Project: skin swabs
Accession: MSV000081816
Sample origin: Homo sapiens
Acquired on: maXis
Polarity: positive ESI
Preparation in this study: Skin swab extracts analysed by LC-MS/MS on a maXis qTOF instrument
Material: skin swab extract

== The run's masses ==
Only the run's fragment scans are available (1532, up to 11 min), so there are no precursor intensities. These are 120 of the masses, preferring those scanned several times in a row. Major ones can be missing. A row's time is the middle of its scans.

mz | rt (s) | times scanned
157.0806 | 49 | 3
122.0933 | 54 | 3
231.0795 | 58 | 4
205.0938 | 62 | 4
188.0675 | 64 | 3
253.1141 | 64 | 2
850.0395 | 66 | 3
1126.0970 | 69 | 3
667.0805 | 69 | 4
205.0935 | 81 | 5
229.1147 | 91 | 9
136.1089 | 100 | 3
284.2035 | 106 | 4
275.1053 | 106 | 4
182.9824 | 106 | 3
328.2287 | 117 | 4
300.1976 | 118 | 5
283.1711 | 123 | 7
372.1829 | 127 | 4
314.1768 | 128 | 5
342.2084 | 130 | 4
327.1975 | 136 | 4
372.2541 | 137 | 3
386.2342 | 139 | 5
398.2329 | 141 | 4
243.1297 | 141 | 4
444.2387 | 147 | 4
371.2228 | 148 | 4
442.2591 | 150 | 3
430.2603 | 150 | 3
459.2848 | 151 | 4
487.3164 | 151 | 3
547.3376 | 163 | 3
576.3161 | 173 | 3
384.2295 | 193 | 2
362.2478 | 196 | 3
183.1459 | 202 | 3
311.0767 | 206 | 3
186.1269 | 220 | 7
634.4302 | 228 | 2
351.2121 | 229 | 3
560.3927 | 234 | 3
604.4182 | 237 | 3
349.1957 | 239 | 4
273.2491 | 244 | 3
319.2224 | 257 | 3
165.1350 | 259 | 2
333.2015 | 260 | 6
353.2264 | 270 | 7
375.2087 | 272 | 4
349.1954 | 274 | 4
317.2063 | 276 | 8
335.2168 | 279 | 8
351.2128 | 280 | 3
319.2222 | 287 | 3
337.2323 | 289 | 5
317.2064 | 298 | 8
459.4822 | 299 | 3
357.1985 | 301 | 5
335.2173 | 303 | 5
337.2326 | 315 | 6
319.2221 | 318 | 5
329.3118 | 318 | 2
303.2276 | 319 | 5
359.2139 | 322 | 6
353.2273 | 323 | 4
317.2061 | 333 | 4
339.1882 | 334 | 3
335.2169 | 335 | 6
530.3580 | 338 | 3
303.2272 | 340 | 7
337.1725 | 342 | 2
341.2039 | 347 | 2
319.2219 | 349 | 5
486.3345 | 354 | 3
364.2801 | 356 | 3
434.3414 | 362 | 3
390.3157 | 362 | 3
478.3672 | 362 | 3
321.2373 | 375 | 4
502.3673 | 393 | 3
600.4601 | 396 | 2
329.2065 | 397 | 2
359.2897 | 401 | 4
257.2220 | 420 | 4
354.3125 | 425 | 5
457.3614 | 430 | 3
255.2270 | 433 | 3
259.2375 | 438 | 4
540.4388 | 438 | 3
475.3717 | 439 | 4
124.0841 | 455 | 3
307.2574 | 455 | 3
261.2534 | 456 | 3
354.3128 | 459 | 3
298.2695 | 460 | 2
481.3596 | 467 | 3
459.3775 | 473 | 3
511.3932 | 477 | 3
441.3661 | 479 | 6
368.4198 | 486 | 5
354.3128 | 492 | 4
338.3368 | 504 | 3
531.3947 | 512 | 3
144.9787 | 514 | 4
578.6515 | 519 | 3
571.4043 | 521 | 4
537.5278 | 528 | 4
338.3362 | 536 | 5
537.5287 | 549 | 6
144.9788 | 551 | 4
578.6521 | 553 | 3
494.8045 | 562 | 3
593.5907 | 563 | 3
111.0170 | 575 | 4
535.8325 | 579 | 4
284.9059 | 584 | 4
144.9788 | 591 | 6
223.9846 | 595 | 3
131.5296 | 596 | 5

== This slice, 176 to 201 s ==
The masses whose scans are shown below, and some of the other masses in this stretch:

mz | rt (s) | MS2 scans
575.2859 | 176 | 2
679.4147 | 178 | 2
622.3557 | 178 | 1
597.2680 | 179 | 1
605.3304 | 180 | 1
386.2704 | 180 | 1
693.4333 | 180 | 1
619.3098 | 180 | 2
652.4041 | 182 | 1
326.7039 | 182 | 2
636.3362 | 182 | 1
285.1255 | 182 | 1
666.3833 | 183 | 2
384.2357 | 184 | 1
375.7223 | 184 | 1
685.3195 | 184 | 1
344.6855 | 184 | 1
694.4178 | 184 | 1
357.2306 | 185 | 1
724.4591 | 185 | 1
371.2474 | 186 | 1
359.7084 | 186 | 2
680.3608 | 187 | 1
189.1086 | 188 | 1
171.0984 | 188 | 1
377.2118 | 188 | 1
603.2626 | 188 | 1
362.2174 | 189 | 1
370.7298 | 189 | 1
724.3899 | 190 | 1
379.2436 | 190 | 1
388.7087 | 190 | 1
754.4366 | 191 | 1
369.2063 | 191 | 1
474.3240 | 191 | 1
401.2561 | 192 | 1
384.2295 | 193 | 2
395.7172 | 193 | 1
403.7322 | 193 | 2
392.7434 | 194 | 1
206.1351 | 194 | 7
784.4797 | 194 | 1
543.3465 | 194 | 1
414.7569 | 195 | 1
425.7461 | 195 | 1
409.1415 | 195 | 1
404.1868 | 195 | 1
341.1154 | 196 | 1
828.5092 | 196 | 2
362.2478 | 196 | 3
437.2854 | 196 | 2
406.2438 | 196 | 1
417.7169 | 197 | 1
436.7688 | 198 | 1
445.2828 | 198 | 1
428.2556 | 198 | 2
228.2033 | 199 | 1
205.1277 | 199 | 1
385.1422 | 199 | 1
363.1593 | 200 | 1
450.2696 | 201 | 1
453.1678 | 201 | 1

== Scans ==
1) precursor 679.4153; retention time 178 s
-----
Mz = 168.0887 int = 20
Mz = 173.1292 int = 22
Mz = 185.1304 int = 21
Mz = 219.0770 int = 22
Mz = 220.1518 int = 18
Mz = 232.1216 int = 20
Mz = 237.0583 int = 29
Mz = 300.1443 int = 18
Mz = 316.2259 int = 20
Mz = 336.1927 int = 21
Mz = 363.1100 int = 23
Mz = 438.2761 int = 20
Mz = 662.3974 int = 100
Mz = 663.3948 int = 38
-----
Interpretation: Best ion formula, uncertain: C30H63O16+. This scan alone may not settle the call.

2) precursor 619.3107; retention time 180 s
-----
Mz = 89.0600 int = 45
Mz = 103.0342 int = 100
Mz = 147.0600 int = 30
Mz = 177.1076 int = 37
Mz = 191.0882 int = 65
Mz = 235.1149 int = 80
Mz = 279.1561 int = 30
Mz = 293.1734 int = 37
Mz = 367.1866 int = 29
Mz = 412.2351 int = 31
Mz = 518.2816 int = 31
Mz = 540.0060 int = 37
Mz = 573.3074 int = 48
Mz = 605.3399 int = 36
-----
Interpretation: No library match. No formula scored well. Losses from the precursor: CH2O2 to 573.3074. Fragments with one fitting formula: 89.0600 C4H9O2+. Often a marker: 89.0600 (polyethylene glycol unit); isomers are possible.

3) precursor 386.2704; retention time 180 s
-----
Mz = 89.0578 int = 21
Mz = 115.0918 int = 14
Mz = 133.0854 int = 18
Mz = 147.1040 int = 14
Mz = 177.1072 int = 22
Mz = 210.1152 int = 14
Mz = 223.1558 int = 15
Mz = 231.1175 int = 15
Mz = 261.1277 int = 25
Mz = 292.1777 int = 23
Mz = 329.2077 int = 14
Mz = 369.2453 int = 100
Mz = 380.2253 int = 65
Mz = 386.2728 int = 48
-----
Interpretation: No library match. No formula scored well. Losses from the precursor: NH3 to 369.2453. Fragments with one fitting formula: 89.0578 C4H9O2+. Often a marker: 89.0578 (polyethylene glycol unit); isomers are possible.

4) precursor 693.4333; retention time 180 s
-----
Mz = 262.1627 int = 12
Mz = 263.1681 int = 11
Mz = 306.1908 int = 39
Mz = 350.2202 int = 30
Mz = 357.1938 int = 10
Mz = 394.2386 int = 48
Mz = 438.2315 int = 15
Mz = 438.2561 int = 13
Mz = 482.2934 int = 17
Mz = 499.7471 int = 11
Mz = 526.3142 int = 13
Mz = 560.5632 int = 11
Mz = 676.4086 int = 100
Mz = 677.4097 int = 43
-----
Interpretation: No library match. Ranked ion formulas (unconfirmed): C37H61N2O10+, score 0.14. Losses from the precursor: NH3 to 676.4086.

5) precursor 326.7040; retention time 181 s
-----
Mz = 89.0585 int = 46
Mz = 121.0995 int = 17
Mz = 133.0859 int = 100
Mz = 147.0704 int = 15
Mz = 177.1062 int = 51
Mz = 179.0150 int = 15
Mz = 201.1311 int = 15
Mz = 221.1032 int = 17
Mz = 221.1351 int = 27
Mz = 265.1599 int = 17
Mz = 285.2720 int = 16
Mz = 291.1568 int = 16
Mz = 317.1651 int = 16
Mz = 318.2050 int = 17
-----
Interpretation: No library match. No formula scored well. Fragments with one fitting formula: 89.0585 C4H9O2+. Often a marker: 89.0585 (polyethylene glycol unit); isomers are possible.

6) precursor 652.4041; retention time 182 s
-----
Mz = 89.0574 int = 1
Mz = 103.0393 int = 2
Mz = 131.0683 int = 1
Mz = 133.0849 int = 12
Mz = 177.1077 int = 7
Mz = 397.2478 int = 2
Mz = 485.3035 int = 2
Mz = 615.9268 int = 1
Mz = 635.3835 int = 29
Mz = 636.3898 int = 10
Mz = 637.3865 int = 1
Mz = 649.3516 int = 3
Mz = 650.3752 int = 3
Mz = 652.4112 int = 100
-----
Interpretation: [M+NH4]+ of C28H58O15, probably HO-PEG14-OH, OCCOCCOCCOCCOCCOCCOCCOCCOCCOCCOCCOCCOCCOCCO. (p = 0.85).
Assigned peaks:
- m/z 103.0393 C4H7O3+
- m/z 131.0683 C6H11O3+
- m/z 133.0849 C6H13O3+ from *CCOCCOCCO
- m/z 635.3835 C28H59O15+ (NH3 lost)
- m/z 652.4112 precursor
Candidates for C28H58O15 [M+NH4]+, with the chance of each:
- HO-PEG14-OH, OCCOCCOCCOCCOCCOCCOCCOCCOCCOCCOCCOCCOCCOCCO (0.85)
- not listed (0.15)

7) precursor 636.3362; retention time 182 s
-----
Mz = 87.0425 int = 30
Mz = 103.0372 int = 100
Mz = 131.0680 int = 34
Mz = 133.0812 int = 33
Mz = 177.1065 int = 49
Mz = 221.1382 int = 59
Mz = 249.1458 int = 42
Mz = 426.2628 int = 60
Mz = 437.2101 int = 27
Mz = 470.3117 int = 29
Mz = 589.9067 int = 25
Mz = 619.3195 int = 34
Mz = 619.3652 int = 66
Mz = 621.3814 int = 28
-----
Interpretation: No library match. No formula scored well. Fragments with one fitting formula: 103.0372 C4H7O3+, 87.0425 C4H7O2+.

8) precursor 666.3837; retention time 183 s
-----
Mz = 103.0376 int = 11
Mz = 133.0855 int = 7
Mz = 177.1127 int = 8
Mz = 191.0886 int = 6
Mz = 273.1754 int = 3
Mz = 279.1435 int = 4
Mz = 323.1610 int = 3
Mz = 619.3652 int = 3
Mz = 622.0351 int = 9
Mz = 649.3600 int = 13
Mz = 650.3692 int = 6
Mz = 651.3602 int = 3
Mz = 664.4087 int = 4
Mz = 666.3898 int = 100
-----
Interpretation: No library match. No formula scored well. Losses from the precursor: NH3 to 649.3600. Fragments with one fitting formula: 103.0376 C4H7O3+.

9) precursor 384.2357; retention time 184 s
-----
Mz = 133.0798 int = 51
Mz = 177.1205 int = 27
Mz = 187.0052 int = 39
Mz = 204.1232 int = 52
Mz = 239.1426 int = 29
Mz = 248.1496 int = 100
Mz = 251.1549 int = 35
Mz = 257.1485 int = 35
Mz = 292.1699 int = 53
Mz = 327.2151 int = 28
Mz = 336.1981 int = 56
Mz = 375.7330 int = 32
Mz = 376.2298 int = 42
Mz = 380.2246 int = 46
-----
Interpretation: Best ion formula, uncertain: C18H35NNaO6+. This ion alone may not settle the call. Some main peaks are unassigned, so the spectrum may be mixed.

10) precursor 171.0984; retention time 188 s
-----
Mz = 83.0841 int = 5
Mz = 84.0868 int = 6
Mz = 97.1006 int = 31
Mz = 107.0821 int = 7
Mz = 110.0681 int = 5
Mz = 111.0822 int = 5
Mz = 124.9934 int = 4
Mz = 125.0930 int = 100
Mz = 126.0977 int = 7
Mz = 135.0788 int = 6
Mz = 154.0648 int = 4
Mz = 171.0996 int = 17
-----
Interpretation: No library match. No formula scored well. Losses from the precursor: CH2O2 to 125.0930. Fragments with one fitting formula: 83.0841 C6H11+.

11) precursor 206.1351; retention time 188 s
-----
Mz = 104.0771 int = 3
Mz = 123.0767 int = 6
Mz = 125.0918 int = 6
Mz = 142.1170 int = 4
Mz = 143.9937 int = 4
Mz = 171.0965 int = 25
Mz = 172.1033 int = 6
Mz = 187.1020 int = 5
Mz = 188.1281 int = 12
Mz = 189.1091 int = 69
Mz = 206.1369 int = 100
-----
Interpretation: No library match. No formula scored well. Losses from the precursor: NH3 to 189.1091, H2O + NH3 to 171.0965.

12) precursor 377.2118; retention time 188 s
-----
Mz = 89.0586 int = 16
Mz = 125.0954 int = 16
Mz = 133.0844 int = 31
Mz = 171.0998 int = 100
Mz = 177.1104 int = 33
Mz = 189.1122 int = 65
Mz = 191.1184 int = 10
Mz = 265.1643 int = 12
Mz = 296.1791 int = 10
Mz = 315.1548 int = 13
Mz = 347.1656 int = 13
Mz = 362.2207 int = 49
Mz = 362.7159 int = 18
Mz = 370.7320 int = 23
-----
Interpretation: Composition C18H33O8+; not identified further. This scan alone may not settle the call. (p = 0.91).
Assigned peaks:
- m/z 89.0586 C4H9O2+
- m/z 125.0954 C8H13O+
- m/z 133.0844 C6H13O3+
- m/z 171.0998 C9H15O3+
- m/z 177.1104 C8H17O4+
- m/z 189.1122 C9H17O4+
- m/z 265.1643 C12H25O6+
- m/z 347.1656 C16H27O8+ (C2H6 lost)

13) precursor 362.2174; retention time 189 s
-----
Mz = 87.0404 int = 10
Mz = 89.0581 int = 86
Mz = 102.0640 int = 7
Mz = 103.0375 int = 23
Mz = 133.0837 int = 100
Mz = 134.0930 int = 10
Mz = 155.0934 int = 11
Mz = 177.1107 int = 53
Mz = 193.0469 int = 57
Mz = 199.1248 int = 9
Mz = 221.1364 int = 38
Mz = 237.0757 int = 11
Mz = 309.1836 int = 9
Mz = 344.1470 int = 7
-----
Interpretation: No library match. No formula scored well. Fragments with one fitting formula: 103.0375 C4H7O3+, 89.0581 C4H9O2+. Often a marker: 89.0581 (polyethylene glycol unit); isomers are possible.

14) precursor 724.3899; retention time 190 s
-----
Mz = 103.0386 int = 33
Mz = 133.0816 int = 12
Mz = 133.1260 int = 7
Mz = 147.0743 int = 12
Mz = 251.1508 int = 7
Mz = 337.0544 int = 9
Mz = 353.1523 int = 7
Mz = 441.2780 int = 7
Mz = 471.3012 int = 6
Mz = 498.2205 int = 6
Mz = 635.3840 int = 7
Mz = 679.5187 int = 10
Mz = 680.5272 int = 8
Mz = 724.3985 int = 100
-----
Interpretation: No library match. No formula scored well. Fragments with one fitting formula: 103.0386 C4H7O3+.

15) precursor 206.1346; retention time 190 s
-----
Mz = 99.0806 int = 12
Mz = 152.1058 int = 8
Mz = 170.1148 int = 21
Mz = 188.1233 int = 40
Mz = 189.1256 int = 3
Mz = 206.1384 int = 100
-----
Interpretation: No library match. No formula scored well. Losses from the precursor: H2O to 188.1233, 2 H2O to 170.1148.

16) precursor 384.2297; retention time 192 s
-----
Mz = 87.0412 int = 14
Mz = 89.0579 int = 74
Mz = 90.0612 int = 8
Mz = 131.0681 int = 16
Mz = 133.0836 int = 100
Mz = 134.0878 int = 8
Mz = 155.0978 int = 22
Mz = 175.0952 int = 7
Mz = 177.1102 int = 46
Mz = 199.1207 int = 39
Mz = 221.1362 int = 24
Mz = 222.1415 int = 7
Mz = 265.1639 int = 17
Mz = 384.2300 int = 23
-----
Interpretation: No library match. No formula scored well. Fragments with one fitting formula: 89.0579 C4H9O2+. Often a marker: 89.0579 (polyethylene glycol unit); isomers are possible.

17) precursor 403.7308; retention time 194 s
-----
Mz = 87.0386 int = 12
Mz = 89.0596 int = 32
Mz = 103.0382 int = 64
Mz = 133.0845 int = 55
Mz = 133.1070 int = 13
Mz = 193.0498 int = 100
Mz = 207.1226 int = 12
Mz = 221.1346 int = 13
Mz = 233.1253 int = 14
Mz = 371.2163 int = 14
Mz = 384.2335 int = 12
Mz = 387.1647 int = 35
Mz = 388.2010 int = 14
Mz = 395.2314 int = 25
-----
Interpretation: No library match. No formula scored well. Fragments with one fitting formula: 103.0382 C4H7O3+, 89.0596 C4H9O2+. Often a marker: 89.0596 (polyethylene glycol unit); isomers are possible.

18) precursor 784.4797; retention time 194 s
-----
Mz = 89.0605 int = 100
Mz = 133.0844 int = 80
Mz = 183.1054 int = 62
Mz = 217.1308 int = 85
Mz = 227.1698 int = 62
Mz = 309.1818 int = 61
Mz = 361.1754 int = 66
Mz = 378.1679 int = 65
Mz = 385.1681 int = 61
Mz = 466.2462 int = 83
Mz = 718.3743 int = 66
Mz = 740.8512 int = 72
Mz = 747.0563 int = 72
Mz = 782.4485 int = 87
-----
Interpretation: Best ion formula, uncertain: C34H74NO18+. This scan alone may not settle the call.

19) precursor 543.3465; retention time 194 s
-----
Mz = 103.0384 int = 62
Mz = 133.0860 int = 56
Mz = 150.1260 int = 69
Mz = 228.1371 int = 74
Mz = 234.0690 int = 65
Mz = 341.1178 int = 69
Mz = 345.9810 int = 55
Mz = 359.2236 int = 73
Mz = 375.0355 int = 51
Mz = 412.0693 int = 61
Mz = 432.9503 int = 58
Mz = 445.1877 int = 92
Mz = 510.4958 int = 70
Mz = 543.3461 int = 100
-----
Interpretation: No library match. No formula scored well. Fragments with one fitting formula: 103.0384 C4H7O3+.

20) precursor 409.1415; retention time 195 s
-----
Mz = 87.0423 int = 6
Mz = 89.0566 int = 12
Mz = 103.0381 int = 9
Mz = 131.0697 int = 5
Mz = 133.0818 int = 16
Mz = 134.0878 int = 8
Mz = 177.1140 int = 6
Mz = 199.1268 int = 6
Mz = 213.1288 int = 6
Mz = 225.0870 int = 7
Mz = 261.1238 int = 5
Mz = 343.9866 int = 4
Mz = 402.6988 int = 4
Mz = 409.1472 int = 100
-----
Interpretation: Best ion formula, uncertain: C18H26NaO9+. This ion alone may not settle the call.

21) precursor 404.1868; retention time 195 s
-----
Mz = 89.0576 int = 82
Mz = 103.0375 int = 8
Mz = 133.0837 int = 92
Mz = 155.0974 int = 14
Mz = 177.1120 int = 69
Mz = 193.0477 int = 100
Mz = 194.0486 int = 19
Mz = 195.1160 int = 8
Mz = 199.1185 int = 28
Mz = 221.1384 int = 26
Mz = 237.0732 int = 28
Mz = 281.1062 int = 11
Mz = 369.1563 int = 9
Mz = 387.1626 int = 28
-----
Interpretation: Best ion formula, uncertain: C18H30NO9+. This scan alone may not settle the call. (p = 0.83).
Assigned peaks:
- m/z 103.0375 C4H7O3+
- m/z 177.1120 C8H17O4+
- m/z 193.0477 C10H9O4+
- m/z 195.1160 C15H15+
- m/z 221.1384 C10H21O5+
- m/z 369.1563 C18H25O8+ (H2O + NH3 lost)
- m/z 387.1626 C18H27O9+ (NH3 lost)

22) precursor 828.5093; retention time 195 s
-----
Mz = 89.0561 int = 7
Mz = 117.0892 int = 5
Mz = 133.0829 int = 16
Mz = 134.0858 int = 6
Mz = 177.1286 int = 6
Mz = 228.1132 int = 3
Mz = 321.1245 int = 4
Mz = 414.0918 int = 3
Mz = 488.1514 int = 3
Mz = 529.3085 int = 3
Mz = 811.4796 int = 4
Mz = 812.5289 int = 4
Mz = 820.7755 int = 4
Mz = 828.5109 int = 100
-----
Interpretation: Best ion formula, uncertain: C36H78NO19+. This scan alone may not settle the call.

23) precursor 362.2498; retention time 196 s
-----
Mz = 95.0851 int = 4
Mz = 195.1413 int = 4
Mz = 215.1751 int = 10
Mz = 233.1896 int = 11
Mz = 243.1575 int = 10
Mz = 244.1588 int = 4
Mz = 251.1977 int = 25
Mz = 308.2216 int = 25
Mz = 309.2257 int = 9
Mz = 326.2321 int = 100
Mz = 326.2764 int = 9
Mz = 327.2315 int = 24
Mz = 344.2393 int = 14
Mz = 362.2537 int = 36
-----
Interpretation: Likely formula C18H35NO6 ([M+H]+, ion C18H36NO6+). (p = 0.92). Likely class: Carboxylic acids and derivatives. This scan alone may not settle the call.
Assigned peaks:
- m/z 95.0851 C7H11+
- m/z 233.1896 C16H25O+
- m/z 243.1575 C13H23O4+
- m/z 251.1977 C16H27O2+
- m/z 308.2216 C18H30NO3+ (3 H2O lost)
- m/z 326.2321 C18H32NO4+ (2 H2O lost)
- m/z 344.2393 C18H34NO5+ (H2O lost)
- m/z 362.2537 precursor
Candidates for C18H35NO6 [M+H]+, with the chance of each:
- O=C(O)CNC(=O)CCCCCCCC(O)C(O)CCCCCCO (in silico) (0.17)
- not listed (0.83)

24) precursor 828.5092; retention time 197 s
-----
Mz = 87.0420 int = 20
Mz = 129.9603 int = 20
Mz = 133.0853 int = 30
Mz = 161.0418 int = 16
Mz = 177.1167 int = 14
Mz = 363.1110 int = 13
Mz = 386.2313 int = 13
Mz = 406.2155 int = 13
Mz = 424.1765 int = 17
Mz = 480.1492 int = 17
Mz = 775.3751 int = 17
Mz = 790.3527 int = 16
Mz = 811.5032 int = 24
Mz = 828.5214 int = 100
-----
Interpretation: Best ion formula, uncertain: C36H78NO19+. This scan alone may not settle the call.

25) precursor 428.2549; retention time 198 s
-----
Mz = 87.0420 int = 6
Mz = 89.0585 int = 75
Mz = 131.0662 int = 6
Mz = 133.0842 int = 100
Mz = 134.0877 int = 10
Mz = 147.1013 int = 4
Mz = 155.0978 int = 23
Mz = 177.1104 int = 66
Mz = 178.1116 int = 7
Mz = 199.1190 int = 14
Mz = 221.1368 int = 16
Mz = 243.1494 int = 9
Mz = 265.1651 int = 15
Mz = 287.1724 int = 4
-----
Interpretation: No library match. Ranked ion formulas (unconfirmed): C22H39NO5P+, score 0.51. If right, neutral C22H38NO5P, [M+H]+. Fragments with one fitting formula: 89.0585 C4H9O2+, 87.0420 C4H7O2+. Often a marker: 89.0585 (polyethylene glycol unit); isomers are possible.

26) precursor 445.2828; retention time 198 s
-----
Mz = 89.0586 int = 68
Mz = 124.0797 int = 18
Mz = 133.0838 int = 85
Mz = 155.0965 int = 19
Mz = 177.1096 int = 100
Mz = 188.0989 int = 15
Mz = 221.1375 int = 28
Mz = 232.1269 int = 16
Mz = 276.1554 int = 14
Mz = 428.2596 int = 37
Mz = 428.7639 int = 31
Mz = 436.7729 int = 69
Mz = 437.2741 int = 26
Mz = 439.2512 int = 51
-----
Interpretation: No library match. No formula scored well. Losses from the precursor: NH3 to 428.2596. Fragments with one fitting formula: 89.0586 C4H9O2+. Often a marker: 89.0586 (polyethylene glycol unit); isomers are possible.

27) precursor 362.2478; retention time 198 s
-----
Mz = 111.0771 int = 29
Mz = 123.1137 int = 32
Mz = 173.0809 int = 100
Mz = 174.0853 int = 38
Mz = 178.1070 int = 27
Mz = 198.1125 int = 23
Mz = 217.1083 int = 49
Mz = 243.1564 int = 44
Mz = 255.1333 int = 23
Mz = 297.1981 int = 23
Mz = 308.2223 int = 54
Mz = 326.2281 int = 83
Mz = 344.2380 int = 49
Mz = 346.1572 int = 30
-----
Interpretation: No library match. No formula scored well. Losses from the precursor: H2O to 344.2380, 2 H2O to 326.2281.

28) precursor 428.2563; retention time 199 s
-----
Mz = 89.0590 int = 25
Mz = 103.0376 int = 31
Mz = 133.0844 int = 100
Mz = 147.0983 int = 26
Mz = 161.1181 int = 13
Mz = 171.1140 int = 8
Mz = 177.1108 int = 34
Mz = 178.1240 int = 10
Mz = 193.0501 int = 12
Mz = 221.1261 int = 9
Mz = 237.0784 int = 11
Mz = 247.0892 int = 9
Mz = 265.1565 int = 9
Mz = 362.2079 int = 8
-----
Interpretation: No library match. No formula scored well. Fragments with one fitting formula: 103.0376 C4H7O3+, 89.0590 C4H9O2+. Often a marker: 89.0590 (polyethylene glycol unit); isomers are possible.

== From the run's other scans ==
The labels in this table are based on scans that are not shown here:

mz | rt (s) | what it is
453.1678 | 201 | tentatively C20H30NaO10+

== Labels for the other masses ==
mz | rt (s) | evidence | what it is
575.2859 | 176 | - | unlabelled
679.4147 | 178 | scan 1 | tentatively C30H63O16+
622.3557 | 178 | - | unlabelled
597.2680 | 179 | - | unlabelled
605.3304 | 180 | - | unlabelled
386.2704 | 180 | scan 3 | unlabelled
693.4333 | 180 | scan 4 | unlabelled
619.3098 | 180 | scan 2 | unlabelled
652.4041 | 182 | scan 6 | likely HO-PEG14-OH, C28H58O15 [M+NH4]+, usually a lab contaminant
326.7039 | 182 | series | probably a PEG-type polymer or detergent, in a series with steps of C2H4O
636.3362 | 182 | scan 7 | unlabelled
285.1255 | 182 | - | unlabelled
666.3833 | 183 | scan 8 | unlabelled
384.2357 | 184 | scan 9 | tentatively C18H35NNaO6+ (the spectrum may be mixed)
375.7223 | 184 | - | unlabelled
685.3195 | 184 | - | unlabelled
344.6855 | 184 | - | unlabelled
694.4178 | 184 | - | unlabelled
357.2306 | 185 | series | probably a PEG-type polymer or detergent, in a series with steps of C2H4O
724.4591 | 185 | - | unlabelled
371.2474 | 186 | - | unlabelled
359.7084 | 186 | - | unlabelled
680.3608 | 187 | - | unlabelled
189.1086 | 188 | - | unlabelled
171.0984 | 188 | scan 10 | unlabelled
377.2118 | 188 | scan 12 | probably C18H33O8+
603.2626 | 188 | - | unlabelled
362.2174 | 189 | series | probably a PEG-type polymer or detergent, in a series with steps of C2H4O
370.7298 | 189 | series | probably a PEG-type polymer or detergent, in a series with steps of C2H4O
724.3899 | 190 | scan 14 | unlabelled
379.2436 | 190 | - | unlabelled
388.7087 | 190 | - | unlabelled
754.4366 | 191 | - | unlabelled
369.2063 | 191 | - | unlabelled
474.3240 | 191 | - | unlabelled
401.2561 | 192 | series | probably a PEG-type polymer or detergent, in a series with steps of C2H4O
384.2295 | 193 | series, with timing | probably [M+Na]+ of the molecule that gives 362.2478 (C18H35NO6)
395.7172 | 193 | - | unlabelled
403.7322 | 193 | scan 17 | unlabelled
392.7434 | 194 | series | probably a PEG-type polymer or detergent, in a series with steps of C2H4O
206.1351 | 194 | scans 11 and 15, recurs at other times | unlabelled (perhaps background, or a peak's tail)
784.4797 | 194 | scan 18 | tentatively C34H74NO18+
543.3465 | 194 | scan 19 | unlabelled
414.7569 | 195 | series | probably a PEG-type polymer or detergent, in a series with steps of C2H4O
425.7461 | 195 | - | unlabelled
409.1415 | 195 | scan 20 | tentatively C18H26NaO9+
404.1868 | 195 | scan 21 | tentatively C18H30NO9+
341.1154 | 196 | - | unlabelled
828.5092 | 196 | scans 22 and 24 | tentatively C36H78NO19+
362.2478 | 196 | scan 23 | probably C18H35NO6 [M+H]+
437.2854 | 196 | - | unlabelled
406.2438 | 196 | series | probably a PEG-type polymer or detergent, in a series with steps of C2H4O
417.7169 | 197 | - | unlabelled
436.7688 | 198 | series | probably a PEG-type polymer or detergent, in a series with steps of C2H4O
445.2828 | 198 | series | probably a PEG-type polymer or detergent, in a series with steps of C2H4O
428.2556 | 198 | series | probably a PEG-type polymer or detergent, in a series with steps of C2H4O
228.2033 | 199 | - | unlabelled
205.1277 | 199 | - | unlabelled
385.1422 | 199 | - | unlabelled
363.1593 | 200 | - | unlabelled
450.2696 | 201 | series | probably a PEG-type polymer or detergent, in a series with steps of C2H4O

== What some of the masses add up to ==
- At 196 s, 2 masses probably come from one molecule, C18H35NO6: 362.2478 [M+H]+ and 384.2295 [M+Na]+.